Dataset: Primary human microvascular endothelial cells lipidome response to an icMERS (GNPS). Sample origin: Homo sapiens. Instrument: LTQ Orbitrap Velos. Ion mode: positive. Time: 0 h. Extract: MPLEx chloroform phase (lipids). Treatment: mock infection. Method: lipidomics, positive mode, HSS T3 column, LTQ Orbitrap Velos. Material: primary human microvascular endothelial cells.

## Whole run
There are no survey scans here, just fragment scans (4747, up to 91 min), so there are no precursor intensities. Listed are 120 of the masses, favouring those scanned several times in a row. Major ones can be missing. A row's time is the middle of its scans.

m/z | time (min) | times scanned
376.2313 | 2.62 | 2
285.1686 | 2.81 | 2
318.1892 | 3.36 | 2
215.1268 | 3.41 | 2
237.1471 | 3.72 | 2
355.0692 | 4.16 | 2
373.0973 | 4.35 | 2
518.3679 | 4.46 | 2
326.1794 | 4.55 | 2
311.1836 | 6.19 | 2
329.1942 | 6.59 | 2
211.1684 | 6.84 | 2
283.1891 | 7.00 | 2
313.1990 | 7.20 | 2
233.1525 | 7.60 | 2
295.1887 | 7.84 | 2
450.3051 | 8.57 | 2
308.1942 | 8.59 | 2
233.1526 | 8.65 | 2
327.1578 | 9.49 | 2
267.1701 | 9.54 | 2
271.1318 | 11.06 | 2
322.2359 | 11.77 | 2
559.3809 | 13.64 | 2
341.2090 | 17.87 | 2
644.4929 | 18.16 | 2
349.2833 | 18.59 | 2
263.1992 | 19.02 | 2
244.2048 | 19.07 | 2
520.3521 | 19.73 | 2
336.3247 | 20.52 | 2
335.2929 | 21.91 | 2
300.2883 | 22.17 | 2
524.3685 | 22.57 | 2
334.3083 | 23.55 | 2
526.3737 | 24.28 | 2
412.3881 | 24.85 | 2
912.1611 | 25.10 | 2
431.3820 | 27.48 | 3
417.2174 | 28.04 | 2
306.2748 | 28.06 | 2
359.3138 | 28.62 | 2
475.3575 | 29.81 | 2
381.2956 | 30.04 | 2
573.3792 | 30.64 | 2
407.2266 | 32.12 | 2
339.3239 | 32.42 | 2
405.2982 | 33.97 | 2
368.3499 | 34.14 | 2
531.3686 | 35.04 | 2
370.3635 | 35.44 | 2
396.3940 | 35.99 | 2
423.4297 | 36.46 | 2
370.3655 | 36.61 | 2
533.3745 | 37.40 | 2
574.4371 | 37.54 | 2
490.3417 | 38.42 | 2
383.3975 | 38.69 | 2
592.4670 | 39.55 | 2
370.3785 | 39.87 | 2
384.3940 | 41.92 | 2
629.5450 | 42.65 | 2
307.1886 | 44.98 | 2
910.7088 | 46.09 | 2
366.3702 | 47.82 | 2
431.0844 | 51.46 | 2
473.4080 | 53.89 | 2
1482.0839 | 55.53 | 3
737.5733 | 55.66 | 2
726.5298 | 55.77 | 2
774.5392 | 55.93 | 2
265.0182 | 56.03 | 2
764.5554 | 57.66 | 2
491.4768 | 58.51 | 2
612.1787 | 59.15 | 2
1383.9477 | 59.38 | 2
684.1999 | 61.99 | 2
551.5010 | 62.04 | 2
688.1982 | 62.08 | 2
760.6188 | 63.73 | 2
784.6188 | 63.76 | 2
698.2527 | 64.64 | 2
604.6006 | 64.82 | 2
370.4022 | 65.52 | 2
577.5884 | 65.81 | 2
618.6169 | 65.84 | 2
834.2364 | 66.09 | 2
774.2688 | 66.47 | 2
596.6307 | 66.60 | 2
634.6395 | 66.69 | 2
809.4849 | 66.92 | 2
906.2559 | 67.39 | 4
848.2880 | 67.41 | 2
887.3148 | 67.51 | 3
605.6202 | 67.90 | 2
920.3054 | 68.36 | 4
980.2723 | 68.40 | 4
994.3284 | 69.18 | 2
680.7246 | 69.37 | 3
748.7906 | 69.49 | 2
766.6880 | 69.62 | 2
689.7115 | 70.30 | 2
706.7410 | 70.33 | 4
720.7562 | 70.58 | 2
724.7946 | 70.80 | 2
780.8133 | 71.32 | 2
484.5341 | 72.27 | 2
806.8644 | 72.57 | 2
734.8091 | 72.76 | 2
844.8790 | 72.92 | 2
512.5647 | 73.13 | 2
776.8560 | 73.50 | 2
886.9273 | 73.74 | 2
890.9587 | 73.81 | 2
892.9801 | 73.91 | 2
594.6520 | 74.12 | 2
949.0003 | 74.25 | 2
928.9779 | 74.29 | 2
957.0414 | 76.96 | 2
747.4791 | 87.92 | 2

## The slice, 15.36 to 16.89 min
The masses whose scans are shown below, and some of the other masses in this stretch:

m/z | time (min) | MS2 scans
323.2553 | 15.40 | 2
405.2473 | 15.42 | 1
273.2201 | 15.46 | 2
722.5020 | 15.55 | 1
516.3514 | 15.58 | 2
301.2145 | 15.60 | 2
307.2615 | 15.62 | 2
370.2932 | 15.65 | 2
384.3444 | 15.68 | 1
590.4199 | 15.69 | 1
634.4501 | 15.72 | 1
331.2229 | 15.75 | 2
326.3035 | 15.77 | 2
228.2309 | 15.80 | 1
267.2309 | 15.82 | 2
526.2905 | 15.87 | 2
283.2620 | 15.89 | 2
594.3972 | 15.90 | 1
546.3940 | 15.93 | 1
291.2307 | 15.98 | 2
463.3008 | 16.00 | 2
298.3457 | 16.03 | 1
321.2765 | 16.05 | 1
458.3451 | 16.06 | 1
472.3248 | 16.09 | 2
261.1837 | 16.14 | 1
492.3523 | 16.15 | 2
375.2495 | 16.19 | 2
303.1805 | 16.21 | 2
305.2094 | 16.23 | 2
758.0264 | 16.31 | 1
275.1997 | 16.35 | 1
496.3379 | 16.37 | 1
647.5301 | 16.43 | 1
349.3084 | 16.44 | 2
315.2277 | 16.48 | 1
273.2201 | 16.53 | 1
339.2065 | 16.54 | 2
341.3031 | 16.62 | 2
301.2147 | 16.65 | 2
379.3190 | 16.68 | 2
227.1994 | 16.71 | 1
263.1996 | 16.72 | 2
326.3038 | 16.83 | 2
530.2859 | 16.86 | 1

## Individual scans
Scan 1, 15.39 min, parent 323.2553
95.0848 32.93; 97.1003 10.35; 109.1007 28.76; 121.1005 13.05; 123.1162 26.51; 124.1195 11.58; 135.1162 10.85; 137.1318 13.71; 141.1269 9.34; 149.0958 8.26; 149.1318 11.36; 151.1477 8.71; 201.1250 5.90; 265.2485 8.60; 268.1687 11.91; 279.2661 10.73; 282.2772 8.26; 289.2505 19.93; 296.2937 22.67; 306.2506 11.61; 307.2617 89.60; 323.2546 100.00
Losses from the precursor: CO2 to 279.2661. Fragments with one fitting formula: 141.1269 C9H17O+, 123.1162 C9H15+, 121.1005 C9H13+, 109.1007 C8H13+, 97.1003 C7H13+, 95.0848 C7H11+. Candidate ion formulas, none certain: C20H35O3+ 0.30. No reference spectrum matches.

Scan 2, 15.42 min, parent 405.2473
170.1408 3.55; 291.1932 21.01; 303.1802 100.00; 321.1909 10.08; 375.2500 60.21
Candidate ion formulas, none certain: C21H33N4O4+ 0.30. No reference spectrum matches.

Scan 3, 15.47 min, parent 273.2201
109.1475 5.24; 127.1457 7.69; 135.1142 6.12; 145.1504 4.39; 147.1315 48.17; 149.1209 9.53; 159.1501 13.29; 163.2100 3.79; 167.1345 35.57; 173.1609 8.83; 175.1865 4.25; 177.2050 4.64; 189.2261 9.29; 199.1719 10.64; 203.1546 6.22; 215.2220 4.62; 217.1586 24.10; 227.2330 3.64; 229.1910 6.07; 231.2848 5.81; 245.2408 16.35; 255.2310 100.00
Composition C19H29O+; not identified further. This scan alone may not settle the call. Some main peaks are unassigned, so the spectrum may be mixed.

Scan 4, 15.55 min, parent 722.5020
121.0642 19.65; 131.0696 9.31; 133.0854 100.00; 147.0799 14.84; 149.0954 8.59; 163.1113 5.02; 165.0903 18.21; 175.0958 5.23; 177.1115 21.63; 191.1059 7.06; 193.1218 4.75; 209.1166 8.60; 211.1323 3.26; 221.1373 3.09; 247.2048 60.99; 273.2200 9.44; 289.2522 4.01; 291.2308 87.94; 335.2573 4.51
Tentatively CCCCCCCCCc1ccc(OCCOCCOCCOCCOCCOCCOCCOCCOCCOCCOCCO)cc1 or a related isomer (C37H68O12, [M+NH4]+). Class: Phenol ethers.
Assigned peaks:
- m/z 121.0642 C8H9O+
- m/z 131.0696 C6H11O3+
- m/z 133.0854 C6H13O3+
- m/z 147.0799 C10H11O+
- m/z 149.0954 C10H13O+
- m/z 163.1113 C11H15O+
- m/z 165.0903 C10H13O2+
- m/z 175.0958 C8H15O4+
- m/z 177.1115 C8H17O4+
- m/z 191.1059 C12H15O2+
- m/z 193.1218 C12H17O2+
- m/z 209.1166 C12H17O3+
- m/z 247.2048 C17H27O+
- m/z 273.2200 C19H29O+
- m/z 289.2522 C20H33O+
- m/z 291.2308 C19H31O2+
- m/z 335.2573 C21H35O3+
Possible structures for C37H68O12 [M+NH4]+ (probability):
- CCCCCCCCCc1ccc(OCCOCCOCCOCCOCCOCCOCCOCCOCCOCCOCCO)cc1, p=0.39
- CCCCCCC(C)(C)c1ccc(OCCOCCOCCOCCOCCOCCOCCOCCOCCOCCOCCO)cc1, p=0.05
- CCC(C)CCC(CC)c1ccc(OCCOCCOCCOCCOCCOCCOCCOCCOCCOCCOCCO)cc1, p=0.05
- CCCCCC(C)(CC)c1ccc(OCCOCCOCCOCCOCCOCCOCCOCCOCCOCCOCCO)cc1, p=0.04
- none of these, p=0.47

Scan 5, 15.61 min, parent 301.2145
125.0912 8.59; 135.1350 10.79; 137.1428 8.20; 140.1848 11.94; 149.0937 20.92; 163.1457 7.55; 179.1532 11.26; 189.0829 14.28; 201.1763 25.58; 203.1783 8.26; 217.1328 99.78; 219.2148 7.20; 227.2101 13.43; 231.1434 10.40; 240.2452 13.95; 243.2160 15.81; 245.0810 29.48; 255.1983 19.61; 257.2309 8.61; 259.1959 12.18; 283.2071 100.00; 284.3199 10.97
Ion formula probably C20H29O2+.

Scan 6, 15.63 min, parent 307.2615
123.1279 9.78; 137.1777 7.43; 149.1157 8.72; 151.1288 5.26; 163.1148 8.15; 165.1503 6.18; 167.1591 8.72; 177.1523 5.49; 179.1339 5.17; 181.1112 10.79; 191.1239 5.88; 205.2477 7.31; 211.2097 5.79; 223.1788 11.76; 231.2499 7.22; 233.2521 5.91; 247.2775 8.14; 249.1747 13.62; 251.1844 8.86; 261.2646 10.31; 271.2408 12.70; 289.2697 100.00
Ion formula probably C20H35O2+. Some main peaks are unassigned, so the spectrum may be mixed.

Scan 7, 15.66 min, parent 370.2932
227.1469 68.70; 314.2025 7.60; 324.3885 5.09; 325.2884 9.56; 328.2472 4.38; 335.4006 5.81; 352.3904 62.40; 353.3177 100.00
Composition C21H40NO4+; not identified further. This scan alone may not settle the call. Some main peaks are unassigned, so the spectrum may be mixed.

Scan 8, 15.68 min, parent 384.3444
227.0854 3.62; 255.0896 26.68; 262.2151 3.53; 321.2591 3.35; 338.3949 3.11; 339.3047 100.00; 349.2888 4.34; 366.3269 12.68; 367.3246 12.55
Ion formula probably C23H46NO3+. This scan alone may not settle the call. Some main peaks are unassigned, so the spectrum may be mixed.

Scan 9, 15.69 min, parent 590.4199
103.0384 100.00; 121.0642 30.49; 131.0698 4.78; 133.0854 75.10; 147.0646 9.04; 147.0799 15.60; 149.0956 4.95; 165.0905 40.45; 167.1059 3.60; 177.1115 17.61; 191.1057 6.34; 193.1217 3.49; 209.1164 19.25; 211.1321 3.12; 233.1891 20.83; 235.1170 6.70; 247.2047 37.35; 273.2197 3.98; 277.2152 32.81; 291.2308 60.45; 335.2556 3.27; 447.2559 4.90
Tentatively CCCCCCCCCc1ccc(OCCOCCOCCOCCOCCOCCOCCOCCO)cc1 or a related isomer (C31H56O9, [M+NH4]+).
Assigned peaks:
- m/z 103.0384 C4H7O3+
- m/z 121.0642 C8H9O+
- m/z 131.0698 C6H11O3+
- m/z 147.0646 C6H11O4+
- m/z 147.0799 C10H11O+
- m/z 149.0956 C10H13O+
- m/z 165.0905 C10H13O2+
- m/z 191.1057 C12H15O2+
- m/z 209.1164 C12H17O3+
- m/z 233.1891 C16H25O+
- m/z 235.1170 C10H19O6+
- m/z 247.2047 C17H27O+
- m/z 277.2152 C18H29O2+
- m/z 291.2308 C19H31O2+
- m/z 447.2559 C22H39O9+ (loss of C9H21N)
Possible structures for C31H56O9 [M+NH4]+ (probability):
- CCCCCCCCCc1ccc(OCCOCCOCCOCCOCCOCCOCCOCCO)cc1, p=0.20
- CCCCCCC(C)(C)c1ccc(OCCOCCOCCOCCOCCOCCOCCOCCO)cc1, p=0.11
- none of these, p=0.69

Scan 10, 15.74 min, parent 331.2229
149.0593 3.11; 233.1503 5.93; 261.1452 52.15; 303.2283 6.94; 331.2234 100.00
Losses from the precursor: CO to 303.2283. Candidate ion formulas, none certain: C19H32NaO3+ 0.45. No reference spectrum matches.

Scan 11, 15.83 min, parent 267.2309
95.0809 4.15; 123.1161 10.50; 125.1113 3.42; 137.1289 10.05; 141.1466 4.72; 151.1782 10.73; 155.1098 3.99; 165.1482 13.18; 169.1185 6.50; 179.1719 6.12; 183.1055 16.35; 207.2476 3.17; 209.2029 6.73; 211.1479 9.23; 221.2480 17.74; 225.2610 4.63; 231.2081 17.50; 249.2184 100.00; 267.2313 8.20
C17H31O2+; most likely C17H30O2 as [M+H]+. No structure assigned.

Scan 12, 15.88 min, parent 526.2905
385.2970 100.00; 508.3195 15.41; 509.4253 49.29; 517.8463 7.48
A weak lead: LPE 22:6, C27H44NO7P, [M+H]+. This scan alone may not settle the call.
Assigned peaks:
- m/z 385.2970 C25H39NO2+•

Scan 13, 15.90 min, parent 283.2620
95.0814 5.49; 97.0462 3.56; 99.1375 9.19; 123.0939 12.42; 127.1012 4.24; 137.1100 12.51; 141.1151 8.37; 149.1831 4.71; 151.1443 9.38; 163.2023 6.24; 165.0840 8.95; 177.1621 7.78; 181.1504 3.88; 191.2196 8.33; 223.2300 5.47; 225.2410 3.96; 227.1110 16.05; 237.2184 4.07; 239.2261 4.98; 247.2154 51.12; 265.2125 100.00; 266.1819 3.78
Composition C18H35O2+; not identified further. This scan alone may not settle the call. Some main peaks are unassigned, so the spectrum may be mixed.

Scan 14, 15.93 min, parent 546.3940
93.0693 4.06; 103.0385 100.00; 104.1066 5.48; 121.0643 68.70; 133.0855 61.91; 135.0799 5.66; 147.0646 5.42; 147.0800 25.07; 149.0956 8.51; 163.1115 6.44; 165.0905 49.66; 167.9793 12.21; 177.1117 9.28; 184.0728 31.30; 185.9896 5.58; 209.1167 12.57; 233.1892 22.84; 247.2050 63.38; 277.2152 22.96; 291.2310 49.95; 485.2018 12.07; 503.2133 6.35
Fragments with one fitting formula: 163.1115 C11H15O+, 149.0956 C10H13O+, 133.0855 C6H13O3+, 121.0643 C8H9O+, 104.1066 C5H14NO+, 103.0385 C4H7O3+. No formula scored well. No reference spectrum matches.

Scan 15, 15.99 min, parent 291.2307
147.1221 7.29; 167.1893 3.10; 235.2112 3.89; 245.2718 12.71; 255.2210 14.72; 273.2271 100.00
Composition C19H31O2+; not identified further. This scan alone may not settle the call. Some main peaks are unassigned, so the spectrum may be mixed.

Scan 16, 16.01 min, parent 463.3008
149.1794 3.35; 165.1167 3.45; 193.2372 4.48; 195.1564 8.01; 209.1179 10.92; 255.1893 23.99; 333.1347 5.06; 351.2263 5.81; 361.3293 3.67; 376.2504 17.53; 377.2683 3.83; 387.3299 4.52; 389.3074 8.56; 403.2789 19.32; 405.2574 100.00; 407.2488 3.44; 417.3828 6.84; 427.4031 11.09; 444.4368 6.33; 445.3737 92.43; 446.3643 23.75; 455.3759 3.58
Composition C25H44NaO6+; not identified further. This ion alone may not settle the call.

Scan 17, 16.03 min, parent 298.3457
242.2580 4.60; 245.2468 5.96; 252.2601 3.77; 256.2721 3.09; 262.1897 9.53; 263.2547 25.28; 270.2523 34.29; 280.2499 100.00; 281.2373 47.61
Ion formula probably C20H44N+.

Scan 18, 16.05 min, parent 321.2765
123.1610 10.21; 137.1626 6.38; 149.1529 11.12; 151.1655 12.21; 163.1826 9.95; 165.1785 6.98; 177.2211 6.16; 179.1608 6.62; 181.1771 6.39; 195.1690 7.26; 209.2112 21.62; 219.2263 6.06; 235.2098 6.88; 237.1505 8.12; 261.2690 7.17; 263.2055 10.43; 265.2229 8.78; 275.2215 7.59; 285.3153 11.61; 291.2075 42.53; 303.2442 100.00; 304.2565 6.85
Ion formula probably C21H37O2+. This scan alone may not settle the call. Some main peaks are unassigned, so the spectrum may be mixed.

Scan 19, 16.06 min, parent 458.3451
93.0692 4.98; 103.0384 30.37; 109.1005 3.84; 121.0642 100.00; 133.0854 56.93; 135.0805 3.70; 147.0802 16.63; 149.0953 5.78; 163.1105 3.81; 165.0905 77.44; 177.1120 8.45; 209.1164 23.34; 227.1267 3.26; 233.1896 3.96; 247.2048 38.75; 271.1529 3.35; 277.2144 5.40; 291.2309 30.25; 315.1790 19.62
Tentatively CCCCCCC(C)(C)c1ccc(OCCOCCOCCOCCOCCO)cc1 or a related isomer (C25H44O6, [M+NH4]+). Class: Benzene and substituted derivatives.
Assigned peaks:
- m/z 93.0692 C7H9+
- m/z 103.0384 C4H7O3+
- m/z 121.0642 C8H9O+
- m/z 147.0802 C10H11O+
- m/z 149.0953 C10H13O+
- m/z 165.0905 C10H13O2+
- m/z 209.1164 C12H17O3+
- m/z 247.2048 C17H27O+
- m/z 315.1790 C16H27O6+ (loss of C9H21N)
Possible structures for C25H44O6 [M+NH4]+ (probability):
- CCCCCCC(C)(C)c1ccc(OCCOCCOCCOCCOCCO)cc1, p=0.25
- CCCCCCCCCc1ccc(OCCOCCOCCOCCOCCO)cc1, p=0.11
- CCCCCC(C)(CC)c1ccc(OCCOCCOCCOCCOCCO)cc1, p=0.04
- CCC(C)CCC(CC)c1ccc(OCCOCCOCCOCCOCCO)cc1, p=0.04
- none of these, p=0.56

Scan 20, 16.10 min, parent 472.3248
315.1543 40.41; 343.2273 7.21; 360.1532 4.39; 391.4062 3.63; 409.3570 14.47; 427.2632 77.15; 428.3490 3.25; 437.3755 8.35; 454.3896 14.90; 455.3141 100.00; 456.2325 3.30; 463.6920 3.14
Ion formula probably C25H46NO7+. This scan alone may not settle the call. Some main peaks are unassigned, so the spectrum may be mixed.

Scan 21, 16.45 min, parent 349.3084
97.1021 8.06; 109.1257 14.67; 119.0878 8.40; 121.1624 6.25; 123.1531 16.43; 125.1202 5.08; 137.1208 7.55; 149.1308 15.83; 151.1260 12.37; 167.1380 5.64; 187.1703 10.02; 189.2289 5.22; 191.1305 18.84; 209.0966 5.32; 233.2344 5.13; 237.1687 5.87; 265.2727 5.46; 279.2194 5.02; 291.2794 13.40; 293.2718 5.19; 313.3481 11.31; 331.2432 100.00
Composition C23H41O2+; not identified further. This scan alone may not settle the call. Some main peaks are unassigned, so the spectrum may be mixed.

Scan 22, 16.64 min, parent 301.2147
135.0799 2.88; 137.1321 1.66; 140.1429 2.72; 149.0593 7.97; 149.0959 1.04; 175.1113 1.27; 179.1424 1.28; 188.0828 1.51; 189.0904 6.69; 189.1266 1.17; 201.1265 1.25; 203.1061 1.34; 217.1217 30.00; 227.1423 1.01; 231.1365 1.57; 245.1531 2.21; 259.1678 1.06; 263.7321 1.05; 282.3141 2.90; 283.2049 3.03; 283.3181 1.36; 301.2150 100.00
Composition C20H29O2+; not identified further.
Assigned peaks:
- m/z 135.0799 C9H11O+ (loss of C11H18O)
- m/z 137.1321 C10H17+ (loss of C10H12O2)
- m/z 149.0593 C9H9O2+ (loss of C11H20)
- m/z 175.1113 C12H15O+ (loss of C8H14O)
- m/z 179.1424 C12H19O+ (loss of C8H10O)
- m/z 189.0904 C12H13O2+ (loss of C8H16)
- m/z 201.1265 C14H17O+ (loss of C6H12O)
- m/z 203.1061 C13H15O2+ (loss of C7H14)
- m/z 217.1217 C14H17O2+ (loss of C6H12)
- m/z 231.1365 C15H19O2+ (loss of C5H10)
- m/z 245.1531 C16H21O2+ (loss of C4H8)
- m/z 283.2049 C20H27O+ (loss of H2O)
- m/z 301.2150 C20H29O2+ precursor

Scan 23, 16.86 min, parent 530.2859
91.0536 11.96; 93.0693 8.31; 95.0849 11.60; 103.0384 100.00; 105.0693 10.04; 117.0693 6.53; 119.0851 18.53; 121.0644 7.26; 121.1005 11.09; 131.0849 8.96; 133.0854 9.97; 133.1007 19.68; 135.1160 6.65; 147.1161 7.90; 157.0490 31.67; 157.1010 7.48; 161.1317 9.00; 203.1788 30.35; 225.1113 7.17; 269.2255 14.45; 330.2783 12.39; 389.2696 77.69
C26H45NO8P+; most likely C26H44NO8P as [M+H]+. No structure assigned. Class: Glycerophospholipids.
Assigned peaks:
- m/z 91.0536 C7H7+
- m/z 93.0693 C7H9+
- m/z 95.0849 C7H11+
- m/z 103.0384 C4H7O3+
- m/z 105.0693 C8H9+
- m/z 117.0693 C9H9+
- m/z 119.0851 C9H11+
- m/z 121.0644 C8H9O+
- m/z 121.1005 C9H13+
- m/z 131.0849 C10H11+
- m/z 133.0854 C6H13O3+
- m/z 133.1007 C10H13+
- m/z 135.1160 C10H15+
- m/z 147.1161 C11H15+
- m/z 157.0490 C7H9O4+
- m/z 157.1010 C12H13+
- m/z 161.1317 C12H17+
- m/z 203.1788 C15H23+
- m/z 225.1113 C12H17O4+
- m/z 269.2255 C20H29+
- m/z 330.2783 C22H36NO+
Possible structures for C26H44NO8P [M+H]+ (probability):
- CCCCCC=CCC=CCC=CCC=CCCCC(=O)OCC(COP(=O)(O)OCCN)OC=O (in silico), p=0.07
- CCCCCC=CCC=CCC=CCC=CCCCC(=O)OC(COC=O)COP(=O)(O)OCCN (in silico), p=0.06
- none of these, p=0.87

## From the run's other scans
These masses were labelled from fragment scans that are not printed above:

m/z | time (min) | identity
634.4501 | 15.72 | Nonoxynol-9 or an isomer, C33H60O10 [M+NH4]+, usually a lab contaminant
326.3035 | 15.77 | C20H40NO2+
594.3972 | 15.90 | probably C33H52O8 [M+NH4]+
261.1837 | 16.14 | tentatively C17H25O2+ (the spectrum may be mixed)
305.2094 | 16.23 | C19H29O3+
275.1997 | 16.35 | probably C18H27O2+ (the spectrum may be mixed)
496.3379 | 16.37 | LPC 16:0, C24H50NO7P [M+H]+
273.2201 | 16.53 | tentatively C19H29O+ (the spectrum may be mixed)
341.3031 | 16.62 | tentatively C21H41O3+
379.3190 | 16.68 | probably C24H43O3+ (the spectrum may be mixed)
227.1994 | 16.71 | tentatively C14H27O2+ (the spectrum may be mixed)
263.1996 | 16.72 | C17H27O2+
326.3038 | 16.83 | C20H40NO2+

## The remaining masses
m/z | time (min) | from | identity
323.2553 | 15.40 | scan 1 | unknown
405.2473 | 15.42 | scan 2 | unknown
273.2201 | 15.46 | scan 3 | probably C19H29O+ (the spectrum may be mixed)
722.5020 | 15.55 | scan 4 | tentatively CCCCCCCCCc1ccc(OCCOCCOCCOCCOCCOCCOCCOCCOCCOCCOCCO)cc1 or an isomer, C37H68O12 [M+NH4]+, usually a lab contaminant
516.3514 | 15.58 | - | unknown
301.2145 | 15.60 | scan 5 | tentatively C20H29O2+
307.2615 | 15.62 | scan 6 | tentatively C20H35O2+ (the spectrum may be mixed)
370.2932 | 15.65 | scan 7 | probably C21H40NO4+ (the spectrum may be mixed)
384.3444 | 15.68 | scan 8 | tentatively C23H46NO3+ (the spectrum may be mixed)
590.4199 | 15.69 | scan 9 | tentatively CCCCCCCCCc1ccc(OCCOCCOCCOCCOCCOCCOCCOCCO)cc1 or an isomer, C31H56O9 [M+NH4]+, usually a lab contaminant
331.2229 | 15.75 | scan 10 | unknown
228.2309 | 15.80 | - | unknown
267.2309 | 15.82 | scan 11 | probably C17H30O2 [M+H]+
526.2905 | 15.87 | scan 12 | tentatively LPE 22:6, C27H44NO7P [M+H]+
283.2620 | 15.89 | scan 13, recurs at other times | probably C18H35O2+ (the spectrum may be mixed) (perhaps background, or a peak's tail)
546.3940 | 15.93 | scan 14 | unknown
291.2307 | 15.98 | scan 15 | probably C19H31O2+ (the spectrum may be mixed)
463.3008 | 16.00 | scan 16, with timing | probably [M+Na]+ of the molecule that gives 458.3451 (tentatively CCCCCCC(C)(C)c1ccc(OCCOCCOCCOCCOCCO)cc1 or an isomer), usually a lab contaminant
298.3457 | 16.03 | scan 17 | tentatively C20H44N+
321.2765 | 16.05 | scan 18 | tentatively C21H37O2+ (the spectrum may be mixed)
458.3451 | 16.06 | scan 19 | tentatively CCCCCCC(C)(C)c1ccc(OCCOCCOCCOCCOCCO)cc1 or an isomer, C25H44O6 [M+NH4]+, usually a lab contaminant
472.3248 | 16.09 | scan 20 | tentatively C25H46NO7+ (the spectrum may be mixed)
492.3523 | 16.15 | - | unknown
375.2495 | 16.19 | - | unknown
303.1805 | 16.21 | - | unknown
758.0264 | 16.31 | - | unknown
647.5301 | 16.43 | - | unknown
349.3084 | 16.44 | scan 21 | probably C23H41O2+ (the spectrum may be mixed)
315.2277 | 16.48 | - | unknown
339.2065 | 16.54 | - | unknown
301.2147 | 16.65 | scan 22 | C20H29O2+
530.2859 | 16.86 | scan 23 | probably C26H44NO8P [M+H]+

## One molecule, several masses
- At 16.06 min, 2 masses probably come from one molecule, tentatively CCCCCCC(C)(C)c1ccc(OCCOCCOCCOCCOCCO)cc1 or an isomer (C25H44O6), usually a lab contaminant: 458.3451 [M+NH4]+ and 463.3008 [M+Na]+.